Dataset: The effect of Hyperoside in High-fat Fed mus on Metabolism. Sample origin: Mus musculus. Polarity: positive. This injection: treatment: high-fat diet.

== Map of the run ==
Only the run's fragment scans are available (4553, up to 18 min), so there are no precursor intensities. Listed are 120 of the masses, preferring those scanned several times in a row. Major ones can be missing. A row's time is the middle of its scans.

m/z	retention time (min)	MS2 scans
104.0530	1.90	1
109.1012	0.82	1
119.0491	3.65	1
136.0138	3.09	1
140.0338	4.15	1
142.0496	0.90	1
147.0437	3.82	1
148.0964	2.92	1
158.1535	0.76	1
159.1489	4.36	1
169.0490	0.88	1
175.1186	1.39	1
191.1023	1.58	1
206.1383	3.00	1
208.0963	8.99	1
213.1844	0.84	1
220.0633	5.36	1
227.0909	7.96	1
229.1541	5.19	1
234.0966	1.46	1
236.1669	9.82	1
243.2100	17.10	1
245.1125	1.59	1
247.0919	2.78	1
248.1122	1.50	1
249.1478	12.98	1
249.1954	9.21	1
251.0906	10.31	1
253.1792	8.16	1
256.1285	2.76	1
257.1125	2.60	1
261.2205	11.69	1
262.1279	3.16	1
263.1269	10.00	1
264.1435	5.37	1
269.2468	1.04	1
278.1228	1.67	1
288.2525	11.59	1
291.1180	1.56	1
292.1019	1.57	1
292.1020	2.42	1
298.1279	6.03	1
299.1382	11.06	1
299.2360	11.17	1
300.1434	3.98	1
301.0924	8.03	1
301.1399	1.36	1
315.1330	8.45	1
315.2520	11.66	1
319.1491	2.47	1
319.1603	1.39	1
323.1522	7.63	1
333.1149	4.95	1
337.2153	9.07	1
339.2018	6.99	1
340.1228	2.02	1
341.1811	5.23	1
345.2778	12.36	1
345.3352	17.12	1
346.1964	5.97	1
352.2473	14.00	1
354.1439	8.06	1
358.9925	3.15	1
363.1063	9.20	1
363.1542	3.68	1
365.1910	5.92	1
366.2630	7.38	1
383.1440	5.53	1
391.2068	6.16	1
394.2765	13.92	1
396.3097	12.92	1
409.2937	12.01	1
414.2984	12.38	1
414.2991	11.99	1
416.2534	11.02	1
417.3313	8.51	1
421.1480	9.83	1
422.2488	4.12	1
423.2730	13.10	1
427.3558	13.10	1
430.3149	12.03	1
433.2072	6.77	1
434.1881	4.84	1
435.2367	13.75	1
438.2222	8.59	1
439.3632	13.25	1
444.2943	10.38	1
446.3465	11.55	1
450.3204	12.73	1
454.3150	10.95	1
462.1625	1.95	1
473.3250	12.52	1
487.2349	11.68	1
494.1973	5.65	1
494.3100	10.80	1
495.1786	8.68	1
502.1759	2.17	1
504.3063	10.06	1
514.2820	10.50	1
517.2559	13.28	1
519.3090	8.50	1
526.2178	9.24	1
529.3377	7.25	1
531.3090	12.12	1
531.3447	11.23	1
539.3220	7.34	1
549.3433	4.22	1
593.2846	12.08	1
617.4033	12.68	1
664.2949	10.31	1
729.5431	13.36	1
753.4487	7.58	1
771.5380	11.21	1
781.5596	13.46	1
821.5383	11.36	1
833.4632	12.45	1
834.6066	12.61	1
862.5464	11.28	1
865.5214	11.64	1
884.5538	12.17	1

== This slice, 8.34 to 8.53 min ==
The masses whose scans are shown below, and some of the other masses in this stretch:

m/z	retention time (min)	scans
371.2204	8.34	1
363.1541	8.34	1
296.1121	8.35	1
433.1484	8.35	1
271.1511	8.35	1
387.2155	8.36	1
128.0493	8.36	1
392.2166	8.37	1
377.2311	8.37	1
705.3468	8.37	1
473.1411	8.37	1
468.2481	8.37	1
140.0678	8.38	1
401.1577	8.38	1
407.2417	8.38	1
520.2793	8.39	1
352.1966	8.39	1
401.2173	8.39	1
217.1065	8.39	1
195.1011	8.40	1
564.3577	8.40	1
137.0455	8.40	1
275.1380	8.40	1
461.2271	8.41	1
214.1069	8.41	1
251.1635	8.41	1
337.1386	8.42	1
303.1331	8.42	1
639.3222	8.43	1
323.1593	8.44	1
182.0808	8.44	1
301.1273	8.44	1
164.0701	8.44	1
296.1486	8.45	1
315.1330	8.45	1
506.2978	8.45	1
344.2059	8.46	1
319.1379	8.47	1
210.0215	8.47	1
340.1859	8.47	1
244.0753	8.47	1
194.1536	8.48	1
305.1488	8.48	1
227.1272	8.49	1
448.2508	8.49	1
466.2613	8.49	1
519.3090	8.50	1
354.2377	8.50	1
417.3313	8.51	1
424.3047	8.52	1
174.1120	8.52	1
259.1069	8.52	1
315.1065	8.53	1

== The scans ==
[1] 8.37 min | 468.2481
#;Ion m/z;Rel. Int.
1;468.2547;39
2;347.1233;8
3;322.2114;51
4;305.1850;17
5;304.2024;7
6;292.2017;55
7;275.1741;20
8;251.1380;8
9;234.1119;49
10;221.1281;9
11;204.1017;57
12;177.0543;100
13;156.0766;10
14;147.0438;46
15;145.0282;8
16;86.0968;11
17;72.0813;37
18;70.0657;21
Tentatively COc1cc(C=CC(=O)NCCCCNCCCNC(=O)C=Cc2ccc(O)cc2)ccc1O or a related isomer (C26H33N3O5, [M+H]+). Confidence 0.52.
Candidates for C26H33N3O5 [M+H]+, with the chance of each: COc1cc(C=CC(=O)NCCCCNCCCNC(=O)C=Cc2ccc(O)cc2)ccc1O: 0.04; COc1cc(C=CC(=O)NCCCN(CCCCN)C(=O)C=Cc2ccc(O)cc2)ccc1O: 0.04; COc1cc(C=CC(=O)NCCCNCCCCNC(=O)C=Cc2ccc(O)cc2)ccc1O: 0.03; COc1cc(C=CC(=O)N(CCCCN)CCCNC(=O)C=Cc2ccc(O)cc2)ccc1O: 0.03; something else: 0.86
Fragment ions: 322.2114 C17H28N3O3+ loss of C9H6O2; 305.1850 C17H25N2O3+ loss of C9H9NO2; 304.2024 C17H26N3O2+ loss of C9H8O3; 292.2017 C16H26N3O2+ loss of C10H8O3; 251.1380 C13H19N2O3+; 234.1119 C13H16NO3+; 221.1281 C12H17N2O2+; 204.1017 C12H14NO2+; 177.0543 C10H9O3+; 156.0766 C6H10N3O2+; 147.0438 C9H7O2+; 145.0282 C9H5O2+; 86.0968 C5H12N+; 72.0813 C4H10N+; 70.0657 C4H8N+

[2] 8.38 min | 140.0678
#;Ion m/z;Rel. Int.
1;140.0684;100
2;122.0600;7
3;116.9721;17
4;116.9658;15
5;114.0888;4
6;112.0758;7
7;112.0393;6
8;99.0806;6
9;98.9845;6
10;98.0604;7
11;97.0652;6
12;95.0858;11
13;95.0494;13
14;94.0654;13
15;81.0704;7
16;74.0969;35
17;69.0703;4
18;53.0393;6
Best ion formula, uncertain: C5H11NNaO2+. This spectrum alone may not be enough to confirm it.

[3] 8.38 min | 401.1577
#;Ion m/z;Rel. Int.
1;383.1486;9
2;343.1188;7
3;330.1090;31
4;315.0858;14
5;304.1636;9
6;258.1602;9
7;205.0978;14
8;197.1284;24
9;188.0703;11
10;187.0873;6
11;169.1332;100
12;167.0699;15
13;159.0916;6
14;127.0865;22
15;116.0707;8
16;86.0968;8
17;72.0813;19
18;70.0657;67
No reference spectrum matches. Formula: undetermined. By mass alone: 169.1332 C9H17N2O+, 159.0916 C10H11N2+, 127.0865 C6H11N2O+, 116.0707 C5H10NO2+, 86.0968 C5H12N+.

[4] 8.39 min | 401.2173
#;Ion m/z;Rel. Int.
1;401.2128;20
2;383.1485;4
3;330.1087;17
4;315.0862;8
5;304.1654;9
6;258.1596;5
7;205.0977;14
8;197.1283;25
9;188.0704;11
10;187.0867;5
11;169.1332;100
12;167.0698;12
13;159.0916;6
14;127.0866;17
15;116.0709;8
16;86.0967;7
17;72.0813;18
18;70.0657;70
Tentatively CC(C)C(NC(=O)C1CCCN1)C(=O)NC(Cc1c[nH]c2ccccc12)C(=O)O or a related isomer (C21H28N4O4, [M+H]+). Confidence 0.59.
Fragment ions: 304.1654 C16H22N3O3+ loss of C5H7NO; 258.1596 C15H20N3O+ loss of C6H9NO3; 205.0977 C11H13N2O2+ loss of C10H16N2O2; 197.1283 C10H17N2O2+; 188.0704 C11H10NO2+; 187.0867 C11H11N2O+; 169.1332 C9H17N2O+; 167.0698 C9H11O3+; 159.0916 C10H11N2+; 127.0866 C6H11N2O+; 116.0709 C5H10NO2+; 86.0967 C5H12N+; 72.0813 C4H10N+; 70.0657 C4H8N+

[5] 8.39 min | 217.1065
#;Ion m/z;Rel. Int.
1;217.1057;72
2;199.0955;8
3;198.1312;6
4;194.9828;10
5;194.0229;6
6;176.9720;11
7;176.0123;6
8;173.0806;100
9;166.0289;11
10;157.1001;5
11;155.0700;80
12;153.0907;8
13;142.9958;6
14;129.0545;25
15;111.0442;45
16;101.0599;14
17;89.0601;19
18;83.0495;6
Tentatively Lactone G (AA-DEG), O=C1CCCCC(=O)OCCOCCO1 or a related isomer (C10H16O5, [M+H]+). Confidence 0.59.
Candidates for C10H16O5 [M+H]+, with the chance of each: Lactone G (AA-DEG), O=C1CCCCC(=O)OCCOCCO1: 0.30; something else: 0.70
Fragment ions: 217.1057 C10H17O5+ (precursor); 199.0955 C10H15O4+ loss of H2O; 173.0806 C8H13O4+ loss of C2H4O; 155.0700 C8H11O3+ loss of C2H6O2; 153.0907 C9H13O2+ loss of CH2O2 + H2O; 129.0545 C6H9O3+ loss of C4H8O2; 111.0442 C6H7O2+ loss of C4H10O3; 101.0599 C5H9O2+ loss of C5H8O3; 89.0601 C4H9O2+ loss of C6H8O3; 83.0495 C5H7O+ loss of C5H10O4

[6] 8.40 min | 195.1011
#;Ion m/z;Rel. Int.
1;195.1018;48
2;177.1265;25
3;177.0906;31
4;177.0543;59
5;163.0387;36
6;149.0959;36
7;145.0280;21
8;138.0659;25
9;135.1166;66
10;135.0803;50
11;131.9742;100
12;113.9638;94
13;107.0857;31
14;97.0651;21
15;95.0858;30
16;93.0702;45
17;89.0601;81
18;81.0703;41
Composition C11H15O3+; not identified further. Confidence 0.99.
Fragment ions: 195.1018 C11H15O3+ (precursor); 177.0906 C11H13O2+ loss of H2O; 149.0959 C10H13O+ loss of CH2O2; 135.0803 C9H11O+ loss of C2H4O2; 107.0857 C8H11+ loss of C3H4O3; 97.0651 C6H9O+ loss of C5H6O2; 95.0858 C7H11+ loss of C4H4O3; 93.0702 C7H9+ loss of C4H6O3; 81.0703 C6H9+ loss of C5H6O3

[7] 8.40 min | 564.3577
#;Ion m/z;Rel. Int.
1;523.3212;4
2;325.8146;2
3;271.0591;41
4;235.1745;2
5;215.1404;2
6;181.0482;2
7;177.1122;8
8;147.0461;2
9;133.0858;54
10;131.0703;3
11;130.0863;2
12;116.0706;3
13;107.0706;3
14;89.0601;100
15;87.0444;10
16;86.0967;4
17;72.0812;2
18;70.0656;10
C24H50O13, seen as [M+NH4]+; assigned to dodecaethylene glycol, OCCOCCOCCOCCOCCOCCOCCOCCOCCOCCOCCOCCO. Confidence 0.93. Class: Organooxygen compounds.
Candidates for C24H50O13 [M+NH4]+, with the chance of each: dodecaethylene glycol, OCCOCCOCCOCCOCCOCCOCCOCCOCCOCCOCCOCCO: 0.93; something else: 0.07
Fragment ions: 177.1122 C8H17O4+; 133.0858 C6H13O3+; 89.0601 C4H9O2+; 87.0444 C4H7O2+

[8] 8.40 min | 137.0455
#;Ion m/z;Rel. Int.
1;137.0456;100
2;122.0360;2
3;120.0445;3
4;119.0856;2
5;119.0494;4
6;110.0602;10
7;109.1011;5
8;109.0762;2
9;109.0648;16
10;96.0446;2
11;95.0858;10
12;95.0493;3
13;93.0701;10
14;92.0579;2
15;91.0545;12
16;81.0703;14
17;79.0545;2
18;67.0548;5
Composition C5H5N4O+; not identified further.

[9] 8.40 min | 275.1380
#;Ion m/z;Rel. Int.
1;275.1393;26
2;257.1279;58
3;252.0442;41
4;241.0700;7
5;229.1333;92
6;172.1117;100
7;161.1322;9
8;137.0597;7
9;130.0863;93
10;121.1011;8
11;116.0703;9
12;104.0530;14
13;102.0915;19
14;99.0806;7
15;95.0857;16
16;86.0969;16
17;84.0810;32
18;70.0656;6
Likely formula C15H18N2O3 ([M+H]+, ion C15H19N2O3+). Confidence 0.95.
Candidates for C15H18N2O3 [M+H]+, with the chance of each: CC(C)C(NCC(=O)c1c[nH]c2ccccc12)C(=O)O (in silico): 0.12; something else: 0.88
Fragment ions: 275.1393 C15H19N2O3+ (precursor); 257.1279 C15H17N2O2+ loss of H2O; 229.1333 C14H17N2O+ loss of CH2O2; 172.1117 C12H14N+ loss of C3H5NO3; 161.1322 C12H17+ loss of C3H2N2O3; 137.0597 C8H9O2+ loss of C7H10N2O; 130.0863 C6H12NO2+ loss of C9H7NO; 121.1011 C9H13+ loss of C6H6N2O3; 116.0703 C5H10NO2+ loss of C10H9NO; 102.0915 C5H12NO+ loss of C10H7NO2; 99.0806 C6H11O+ loss of C9H8N2O2; 95.0857 C7H11+ loss of C8H8N2O3; 86.0969 C5H12N+ loss of C10H7NO3; 84.0810 C5H10N+ loss of C10H9NO3; 70.0656 C4H8N+

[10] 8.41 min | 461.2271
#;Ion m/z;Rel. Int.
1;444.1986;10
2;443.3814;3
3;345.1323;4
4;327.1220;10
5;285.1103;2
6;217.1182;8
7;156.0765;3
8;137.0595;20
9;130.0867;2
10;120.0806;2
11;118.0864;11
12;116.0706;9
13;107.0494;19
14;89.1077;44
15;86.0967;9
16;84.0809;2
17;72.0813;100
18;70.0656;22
Best ion formula, uncertain: C24H33N2O7+. This ion alone may not settle the call. Confidence 0.89.
Fragment ions: 327.1220 C19H19O5+ loss of C5H14N2O2; 217.1182 C9H17N2O4+; 137.0595 C8H9O2+; 118.0864 C5H12NO2+; 116.0706 C5H10NO2+; 107.0494 C7H7O+; 89.1077 C4H13N2+; 86.0967 C5H12N+; 72.0813 C4H10N+; 70.0656 C4H8N+

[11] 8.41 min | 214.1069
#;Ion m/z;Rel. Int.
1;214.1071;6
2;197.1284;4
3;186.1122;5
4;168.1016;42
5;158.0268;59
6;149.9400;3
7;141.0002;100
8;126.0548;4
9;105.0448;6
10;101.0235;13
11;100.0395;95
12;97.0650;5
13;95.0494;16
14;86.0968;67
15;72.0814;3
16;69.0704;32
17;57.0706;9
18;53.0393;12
Composition C10H16NO4+; not identified further. Confidence 1.00. Class: Carboxylic acids and derivatives.
Fragment ions: 214.1071 C10H16NO4+ (precursor); 186.1122 C9H16NO3+ loss of CO; 168.1016 C9H14NO2+ loss of CH2O2; 101.0235 C4H5O3+ loss of C6H11NO; 100.0395 C4H6NO2+ loss of C6H10O2; 97.0650 C6H9O+ loss of C4H7NO3; 95.0494 C6H7O+ loss of C4H9NO3; 86.0968 C5H12N+ loss of C5H4O4; 69.0704 C5H9+ loss of C5H7NO4; 57.0706 C4H9+ loss of C6H7NO4; 53.0393 C4H5+ loss of C6H11NO4

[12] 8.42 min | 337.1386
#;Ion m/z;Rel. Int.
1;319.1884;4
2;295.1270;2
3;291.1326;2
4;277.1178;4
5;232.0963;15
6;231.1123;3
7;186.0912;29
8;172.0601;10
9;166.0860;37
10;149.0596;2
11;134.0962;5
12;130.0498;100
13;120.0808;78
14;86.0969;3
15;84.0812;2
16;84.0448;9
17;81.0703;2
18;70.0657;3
Likely formula C16H20N2O6 ([M+H]+, ion C16H21N2O6+). Confidence 0.99. Class: Carboxylic acids and derivatives.
Candidates for C16H20N2O6 [M+H]+, with the chance of each: CC(=O)NC(CCC(=O)NC(Cc1ccccc1)C(=O)O)C(=O)O (in silico): 0.19; something else: 0.81
Fragment ions: 277.1178 C14H17N2O4+ loss of C2H4O2; 232.0963 C13H14NO3+ loss of C3H7NO3; 186.0912 C12H12NO+ loss of C4H9NO5; 172.0601 C7H10NO4+ loss of C9H11NO2; 166.0860 C9H12NO2+ loss of C7H9NO4; 134.0962 C9H12N+; 130.0498 C5H8NO3+; 120.0808 C8H10N+; 84.0448 C4H6NO+

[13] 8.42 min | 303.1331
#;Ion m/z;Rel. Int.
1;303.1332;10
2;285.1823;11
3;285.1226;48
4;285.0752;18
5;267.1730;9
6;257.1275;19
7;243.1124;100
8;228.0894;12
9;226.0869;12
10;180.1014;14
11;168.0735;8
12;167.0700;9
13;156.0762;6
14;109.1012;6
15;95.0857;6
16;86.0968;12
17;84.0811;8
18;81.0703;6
Composition C16H19N2O4+; not identified further. Confidence 0.95.
Fragment ions: 303.1332 C16H19N2O4+ (precursor); 285.1226 C16H17N2O3+ loss of H2O; 257.1275 C15H17N2O2+ loss of CH2O2; 243.1124 C14H15N2O2+ loss of C2H4O2; 228.0894 C13H12N2O2+•; 226.0869 C14H12NO2+ loss of C2H7NO2; 180.1014 C10H14NO2+ loss of C6H5NO2; 167.0700 C9H11O3+ loss of C7H8N2O; 109.1012 C8H13+ loss of C8H6N2O4; 95.0857 C7H11+; 86.0968 C5H12N+; 84.0811 C5H10N+; 81.0703 C6H9+

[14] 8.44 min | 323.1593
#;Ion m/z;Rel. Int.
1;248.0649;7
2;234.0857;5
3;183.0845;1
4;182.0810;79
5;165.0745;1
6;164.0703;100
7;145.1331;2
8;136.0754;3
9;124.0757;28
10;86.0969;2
Best ion formula, uncertain: C16H23N2O5+. Confidence 0.51.
Fragment ions: 182.0810 C9H12NO3+ loss of C7H11NO2; 164.0703 C9H10NO2+ loss of C7H13NO3; 124.0757 C7H10NO+ loss of C9H13NO4

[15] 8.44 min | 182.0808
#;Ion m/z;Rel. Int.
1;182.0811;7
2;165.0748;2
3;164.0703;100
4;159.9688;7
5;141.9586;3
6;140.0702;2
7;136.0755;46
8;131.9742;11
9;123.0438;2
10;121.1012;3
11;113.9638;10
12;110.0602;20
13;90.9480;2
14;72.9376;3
Likely formula C9H11NO3 ([M+H]+, ion C9H12NO3+). Confidence 0.88.
Fragment ions: 182.0811 C9H12NO3+ (precursor); 164.0703 C9H10NO2+ loss of H2O; 136.0755 C8H10NO+ loss of CH2O2; 110.0602 C6H8NO+ loss of C3H4O2

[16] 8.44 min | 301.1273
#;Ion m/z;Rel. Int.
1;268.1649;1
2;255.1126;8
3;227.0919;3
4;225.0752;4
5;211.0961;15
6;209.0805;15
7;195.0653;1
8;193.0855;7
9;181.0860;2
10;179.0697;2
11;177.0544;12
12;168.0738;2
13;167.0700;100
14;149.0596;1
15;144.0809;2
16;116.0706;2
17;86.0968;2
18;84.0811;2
Best ion formula, uncertain: C14H21O7+. Confidence 0.73.
Candidates for C14H20O7 [M+H]+, with the chance of each: COc1cc(CCC(=O)OCC(O)CO)cc(OC)c1O (in silico): 0.11; something else: 0.89
Fragment ions: 211.0961 C11H15O4+ loss of C3H6O3; 209.0805 C11H13O4+ loss of C3H8O3; 193.0855 C11H13O3+ loss of C3H8O4; 167.0700 C9H11O3+ loss of C5H10O4

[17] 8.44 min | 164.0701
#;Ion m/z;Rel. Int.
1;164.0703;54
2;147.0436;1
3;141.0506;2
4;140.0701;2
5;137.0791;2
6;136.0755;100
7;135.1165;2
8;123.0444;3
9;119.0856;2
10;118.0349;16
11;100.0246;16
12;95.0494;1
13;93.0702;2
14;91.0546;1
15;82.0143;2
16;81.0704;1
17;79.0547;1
Composition C9H10NO2+; not identified further. Confidence 1.00.
Fragment ions: 164.0703 C9H10NO2+ (precursor); 136.0755 C8H10NO+ loss of CO

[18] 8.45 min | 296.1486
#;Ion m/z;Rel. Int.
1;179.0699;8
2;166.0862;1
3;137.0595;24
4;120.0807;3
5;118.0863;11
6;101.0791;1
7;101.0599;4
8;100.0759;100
Composition C15H22NO5+; not identified further. Confidence 1.00. Class: Phenols.
Fragment ions: 179.0699 C10H11O3+ loss of C5H11NO2; 137.0595 C8H9O2+ loss of C7H13NO3; 118.0863 C5H12NO2+ loss of C10H10O3; 100.0759 C5H10NO+ loss of C10H12O4

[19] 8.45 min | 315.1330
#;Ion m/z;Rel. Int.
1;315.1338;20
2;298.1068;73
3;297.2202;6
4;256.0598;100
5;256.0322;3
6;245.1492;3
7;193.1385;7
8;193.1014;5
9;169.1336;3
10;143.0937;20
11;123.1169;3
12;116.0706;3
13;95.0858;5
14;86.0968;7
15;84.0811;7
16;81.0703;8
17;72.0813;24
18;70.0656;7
Best ion formula, uncertain: C17H19N2O4+. Confidence 0.53.
Fragment ions: 315.1338 C17H19N2O4+ (precursor); 298.1068 C17H16NO4+ loss of NH3; 256.0598 C14H10NO4+ loss of C3H9N; 193.1014 C15H13+ loss of C2H6N2O4; 95.0858 C7H11+; 86.0968 C5H12N+; 84.0811 C5H10N+; 81.0703 C6H9+; 72.0813 C4H10N+; 70.0656 C4H8N+

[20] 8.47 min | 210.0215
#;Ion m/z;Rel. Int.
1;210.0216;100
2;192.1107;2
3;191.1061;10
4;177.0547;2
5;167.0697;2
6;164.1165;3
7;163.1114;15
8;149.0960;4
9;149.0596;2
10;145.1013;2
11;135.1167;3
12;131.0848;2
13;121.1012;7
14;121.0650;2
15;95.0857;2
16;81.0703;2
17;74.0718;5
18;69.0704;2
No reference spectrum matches. Formula: undetermined.

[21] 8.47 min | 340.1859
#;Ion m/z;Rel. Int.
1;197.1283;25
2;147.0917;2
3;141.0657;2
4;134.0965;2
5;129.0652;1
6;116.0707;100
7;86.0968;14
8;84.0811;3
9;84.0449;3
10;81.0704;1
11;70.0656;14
Tentatively CCC(C)C(NC(=O)C1CCC(=O)N1)C(=O)N1CCCC1C(=O)O or a related isomer (C16H25N3O5, [M+H]+). Confidence 0.60.
Fragment ions: 197.1283 C10H17N2O2+ loss of C6H9NO3; 116.0707 C5H10NO2+; 86.0968 C5H12N+; 70.0656 C4H8N+

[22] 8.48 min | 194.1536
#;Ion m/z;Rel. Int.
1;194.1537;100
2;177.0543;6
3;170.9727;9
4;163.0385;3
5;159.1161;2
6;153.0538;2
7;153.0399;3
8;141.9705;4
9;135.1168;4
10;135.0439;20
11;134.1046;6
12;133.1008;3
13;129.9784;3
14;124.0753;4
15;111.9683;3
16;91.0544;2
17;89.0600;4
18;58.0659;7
Best ion formula, uncertain: C12H20NO+. This spectrum alone may not be enough to confirm it.

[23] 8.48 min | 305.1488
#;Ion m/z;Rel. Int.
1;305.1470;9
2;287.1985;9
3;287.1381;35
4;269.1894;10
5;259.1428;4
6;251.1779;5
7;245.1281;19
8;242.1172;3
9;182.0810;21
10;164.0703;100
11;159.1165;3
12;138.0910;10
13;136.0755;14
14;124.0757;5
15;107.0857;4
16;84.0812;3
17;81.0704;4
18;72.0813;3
Composition C16H21N2O4+; not identified further. Confidence 0.99.
Fragment ions: 305.1470 C16H21N2O4+ (precursor); 287.1381 C16H19N2O3+ loss of H2O; 245.1281 C14H17N2O2+ loss of C2H4O2; 182.0810 C9H12NO3+ loss of C7H9NO; 164.0703 C9H10NO2+ loss of C7H11NO2; 138.0910 C8H12NO+ loss of C8H9NO3; 136.0755 C8H10NO+ loss of C8H11NO3; 124.0757 C7H10NO+ loss of C9H11NO3; 107.0857 C8H11+ loss of C8H10N2O4

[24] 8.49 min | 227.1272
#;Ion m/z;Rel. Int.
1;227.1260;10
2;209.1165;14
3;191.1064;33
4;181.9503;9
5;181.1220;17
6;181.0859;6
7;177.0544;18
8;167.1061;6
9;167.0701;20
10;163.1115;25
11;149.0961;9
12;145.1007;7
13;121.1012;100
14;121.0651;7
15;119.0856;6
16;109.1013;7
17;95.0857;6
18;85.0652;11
Composition C12H19O4+; not identified further. Confidence 1.00.
Fragment ions: 227.1260 C12H19O4+ (precursor); 209.1165 C12H17O3+ loss of H2O; 191.1064 C12H15O2+ loss of 2 H2O; 181.1220 C11H17O2+ loss of CH2O2; 181.0859 C10H13O3+ loss of C2H6O; 167.1061 C10H15O2+ loss of C2H4O2; 167.0701 C9H11O3+ loss of C3H8O; 163.1115 C11H15O+ loss of CH2O2 + H2O; 149.0961 C10H13O+ loss of C2H6O3; 145.1007 C11H13+; 121.1012 C9H13+ loss of C3H6O4; 121.0651 C8H9O+ loss of C4H10O3; 119.0856 C9H11+ loss of C3H8O4; 109.1013 C8H13+ loss of C4H6O4; 95.0857 C7H11+ loss of C5H8O4; 85.0652 C5H9O+ loss of C7H10O3

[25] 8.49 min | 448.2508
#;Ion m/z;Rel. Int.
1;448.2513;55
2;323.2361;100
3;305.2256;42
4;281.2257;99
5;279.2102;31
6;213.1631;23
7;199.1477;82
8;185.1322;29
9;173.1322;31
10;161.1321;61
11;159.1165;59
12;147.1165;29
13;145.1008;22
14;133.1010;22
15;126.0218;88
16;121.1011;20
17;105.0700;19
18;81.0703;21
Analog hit: a known compound | CC(CC(=O)NCCS(=O)(=O)O)C1CCC2C3C(O)CC4CC(O)CCC4(C)C3CCC12C | [M+H-2H2O]+ | delta -2.0157 | -H2. Ion formula C25H38NO4S+. The formula is firmer than the structure.
Fragment ions: 448.2513 C25H38NO4S+ (precursor); 323.2361 C23H31O+ loss of C2H7NO3S; 305.2256 C23H29+; 281.2257 C21H29+ loss of C4H9NO4S; 279.2102 C21H27+ loss of C4H11NO4S; 213.1631 C16H21+; 199.1477 C15H19+; 185.1322 C14H17+; 173.1322 C13H17+; 161.1321 C12H17+; 159.1165 C12H15+; 147.1165 C11H15+; 145.1008 C11H13+; 133.1010 C10H13+; 126.0218 C2H8NO3S+; 121.1011 C9H13+; 105.0700 C8H9+

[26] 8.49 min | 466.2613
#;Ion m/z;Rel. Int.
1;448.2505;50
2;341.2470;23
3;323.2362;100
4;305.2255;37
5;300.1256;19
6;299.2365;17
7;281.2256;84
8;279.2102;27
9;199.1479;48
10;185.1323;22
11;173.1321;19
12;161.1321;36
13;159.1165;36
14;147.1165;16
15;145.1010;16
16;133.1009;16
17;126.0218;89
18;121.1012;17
Composition C25H40NO5S+; not identified further. Confidence 0.99. Class: Steroids and steroid derivatives.
Fragment ions: 448.2505 C25H38NO4S+ loss of H2O; 341.2470 C23H33O2+ loss of C2H7NO3S; 323.2362 C23H31O+; 305.2255 C23H29+; 300.1256 C14H22NO4S+ loss of C11H18O; 299.2365 C21H31O+ loss of C4H9NO4S; 281.2256 C21H29+ loss of C4H11NO5S; 279.2102 C21H27+; 199.1479 C15H19+; 185.1323 C14H17+; 173.1321 C13H17+; 161.1321 C12H17+; 159.1165 C12H15+; 147.1165 C11H15+; 145.1010 C11H13+; 133.1009 C10H13+; 126.0218 C2H8NO3S+; 121.1012 C9H13+

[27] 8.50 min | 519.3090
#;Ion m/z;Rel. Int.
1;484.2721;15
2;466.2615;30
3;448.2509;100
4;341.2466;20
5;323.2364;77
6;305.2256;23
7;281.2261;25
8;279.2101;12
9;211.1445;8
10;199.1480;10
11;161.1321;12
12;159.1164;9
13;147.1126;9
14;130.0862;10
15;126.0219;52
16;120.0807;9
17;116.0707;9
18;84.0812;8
Likely formula C25H43NO7S ([M+NH4]+, ion C25H47N2O7S+). Confidence 0.91. Class: Steroids and steroid derivatives.
Candidates for C25H43NO7S [M+NH4]+, with the chance of each: CC(CC(=O)NCCS(=O)(=O)O)C1CCC2C3C(O)C(O)C4CC(O)CCC4(C)C3CCC12C (in silico): 0.15; CC(CC(=O)NCCS(=O)(=O)O)C1CCC2C3C(O)CC4CC(O)CCC4(C)C3CC(O)C12C: 0.05; something else: 0.80
Fragment ions: 484.2721 C25H42NO6S+ loss of H2O + NH3; 466.2615 C25H40NO5S+ loss of 2 H2O + NH3; 448.2509 C25H38NO4S+; 341.2466 C23H33O2+; 281.2261 C21H29+; 211.1445 C11H19N2O2+; 199.1480 C15H19+; 161.1321 C12H17+; 159.1164 C12H15+; 147.1126 C6H15N2O2+; 130.0862 C6H12NO2+; 126.0219 C2H8NO3S+; 120.0807 C8H10N+; 116.0707 C5H10NO2+; 84.0812 C5H10N+

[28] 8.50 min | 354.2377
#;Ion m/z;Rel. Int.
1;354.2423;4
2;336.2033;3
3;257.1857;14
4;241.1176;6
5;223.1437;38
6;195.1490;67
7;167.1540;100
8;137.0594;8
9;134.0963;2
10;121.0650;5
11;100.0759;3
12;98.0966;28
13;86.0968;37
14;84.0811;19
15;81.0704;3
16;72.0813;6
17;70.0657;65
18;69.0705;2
Likely formula C18H31N3O4 ([M+H]+, ion C18H32N3O4+). Confidence 0.93. Class: Carboxylic acids and derivatives.
Fragment ions: 354.2423 C18H32N3O4+ (precursor); 257.1857 C13H25N2O3+ loss of C5H7NO; 241.1176 C11H17N2O4+ loss of C7H15N; 223.1437 C12H19N2O2+ loss of C6H13NO2; 195.1490 C11H19N2O+ loss of C7H13NO3; 167.1540 C10H19N2+ loss of C8H13NO4; 137.0594 C8H9O2+; 121.0650 C8H9O+; 98.0966 C6H12N+; 86.0968 C5H12N+; 84.0811 C5H10N+; 72.0813 C4H10N+; 70.0657 C4H8N+

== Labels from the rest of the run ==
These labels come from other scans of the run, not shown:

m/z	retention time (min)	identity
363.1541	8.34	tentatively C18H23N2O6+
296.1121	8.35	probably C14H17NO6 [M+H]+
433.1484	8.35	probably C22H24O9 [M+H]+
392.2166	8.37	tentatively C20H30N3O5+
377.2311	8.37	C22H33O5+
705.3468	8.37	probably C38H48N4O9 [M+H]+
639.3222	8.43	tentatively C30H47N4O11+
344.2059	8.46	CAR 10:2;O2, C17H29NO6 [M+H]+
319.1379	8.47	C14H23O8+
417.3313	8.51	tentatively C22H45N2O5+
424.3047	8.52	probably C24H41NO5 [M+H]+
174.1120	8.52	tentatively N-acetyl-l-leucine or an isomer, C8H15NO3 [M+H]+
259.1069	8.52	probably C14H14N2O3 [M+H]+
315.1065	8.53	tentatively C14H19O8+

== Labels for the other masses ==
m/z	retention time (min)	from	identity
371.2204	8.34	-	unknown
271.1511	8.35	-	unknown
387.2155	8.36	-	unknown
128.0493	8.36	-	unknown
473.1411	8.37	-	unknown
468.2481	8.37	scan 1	tentatively COc1cc(C=CC(=O)NCCCCNCCCNC(=O)C=Cc2ccc(O)cc2)ccc1O or an isomer, C26H33N3O5 [M+H]+
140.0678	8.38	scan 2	tentatively C5H11NNaO2+
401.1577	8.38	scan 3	unknown
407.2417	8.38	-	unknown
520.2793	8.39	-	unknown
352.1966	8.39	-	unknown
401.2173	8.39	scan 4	tentatively CC(C)C(NC(=O)C1CCCN1)C(=O)NC(Cc1c[nH]c2ccccc12)C(=O)O or an isomer, C21H28N4O4 [M+H]+
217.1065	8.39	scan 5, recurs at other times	tentatively Lactone G (AA-DEG) or an isomer, C10H16O5 [M+H]+, usually a lab contaminant (perhaps background, or a peak's tail)
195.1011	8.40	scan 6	C11H15O3+
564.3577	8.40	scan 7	dodecaethylene glycol, C24H50O13 [M+NH4]+, usually a lab contaminant
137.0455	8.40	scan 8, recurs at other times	probably C5H5N4O+ (perhaps background, or a peak's tail)
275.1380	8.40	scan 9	probably C15H18N2O3 [M+H]+
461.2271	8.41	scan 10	tentatively C24H33N2O7+
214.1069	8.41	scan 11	C10H16NO4+
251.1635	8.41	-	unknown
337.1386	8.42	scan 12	probably C16H20N2O6 [M+H]+
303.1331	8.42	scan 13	C16H19N2O4+
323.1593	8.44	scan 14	tentatively C16H23N2O5+
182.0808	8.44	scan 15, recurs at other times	probably C9H11NO3 [M+H]+ (perhaps background, or a peak's tail)
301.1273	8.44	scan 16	tentatively C14H21O7+
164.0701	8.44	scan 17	C9H10NO2+
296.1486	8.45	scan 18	C15H22NO5+
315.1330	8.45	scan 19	tentatively C17H19N2O4+
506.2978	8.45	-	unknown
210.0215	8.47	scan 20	unknown
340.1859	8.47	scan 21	tentatively CCC(C)C(NC(=O)C1CCC(=O)N1)C(=O)N1CCCC1C(=O)O or an isomer, C16H25N3O5 [M+H]+
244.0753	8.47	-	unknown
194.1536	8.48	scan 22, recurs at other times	tentatively C12H20NO+ (perhaps background, or a peak's tail)
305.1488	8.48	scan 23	C16H21N2O4+
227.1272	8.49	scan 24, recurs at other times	C12H19O4+ (perhaps background, or a peak's tail)
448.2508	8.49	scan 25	C25H38NO4S+
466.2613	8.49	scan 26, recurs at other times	C25H40NO5S+ (perhaps background, or a peak's tail)
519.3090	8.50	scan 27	probably C25H43NO7S [M+NH4]+
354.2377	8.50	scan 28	probably C18H31N3O4 [M+H]+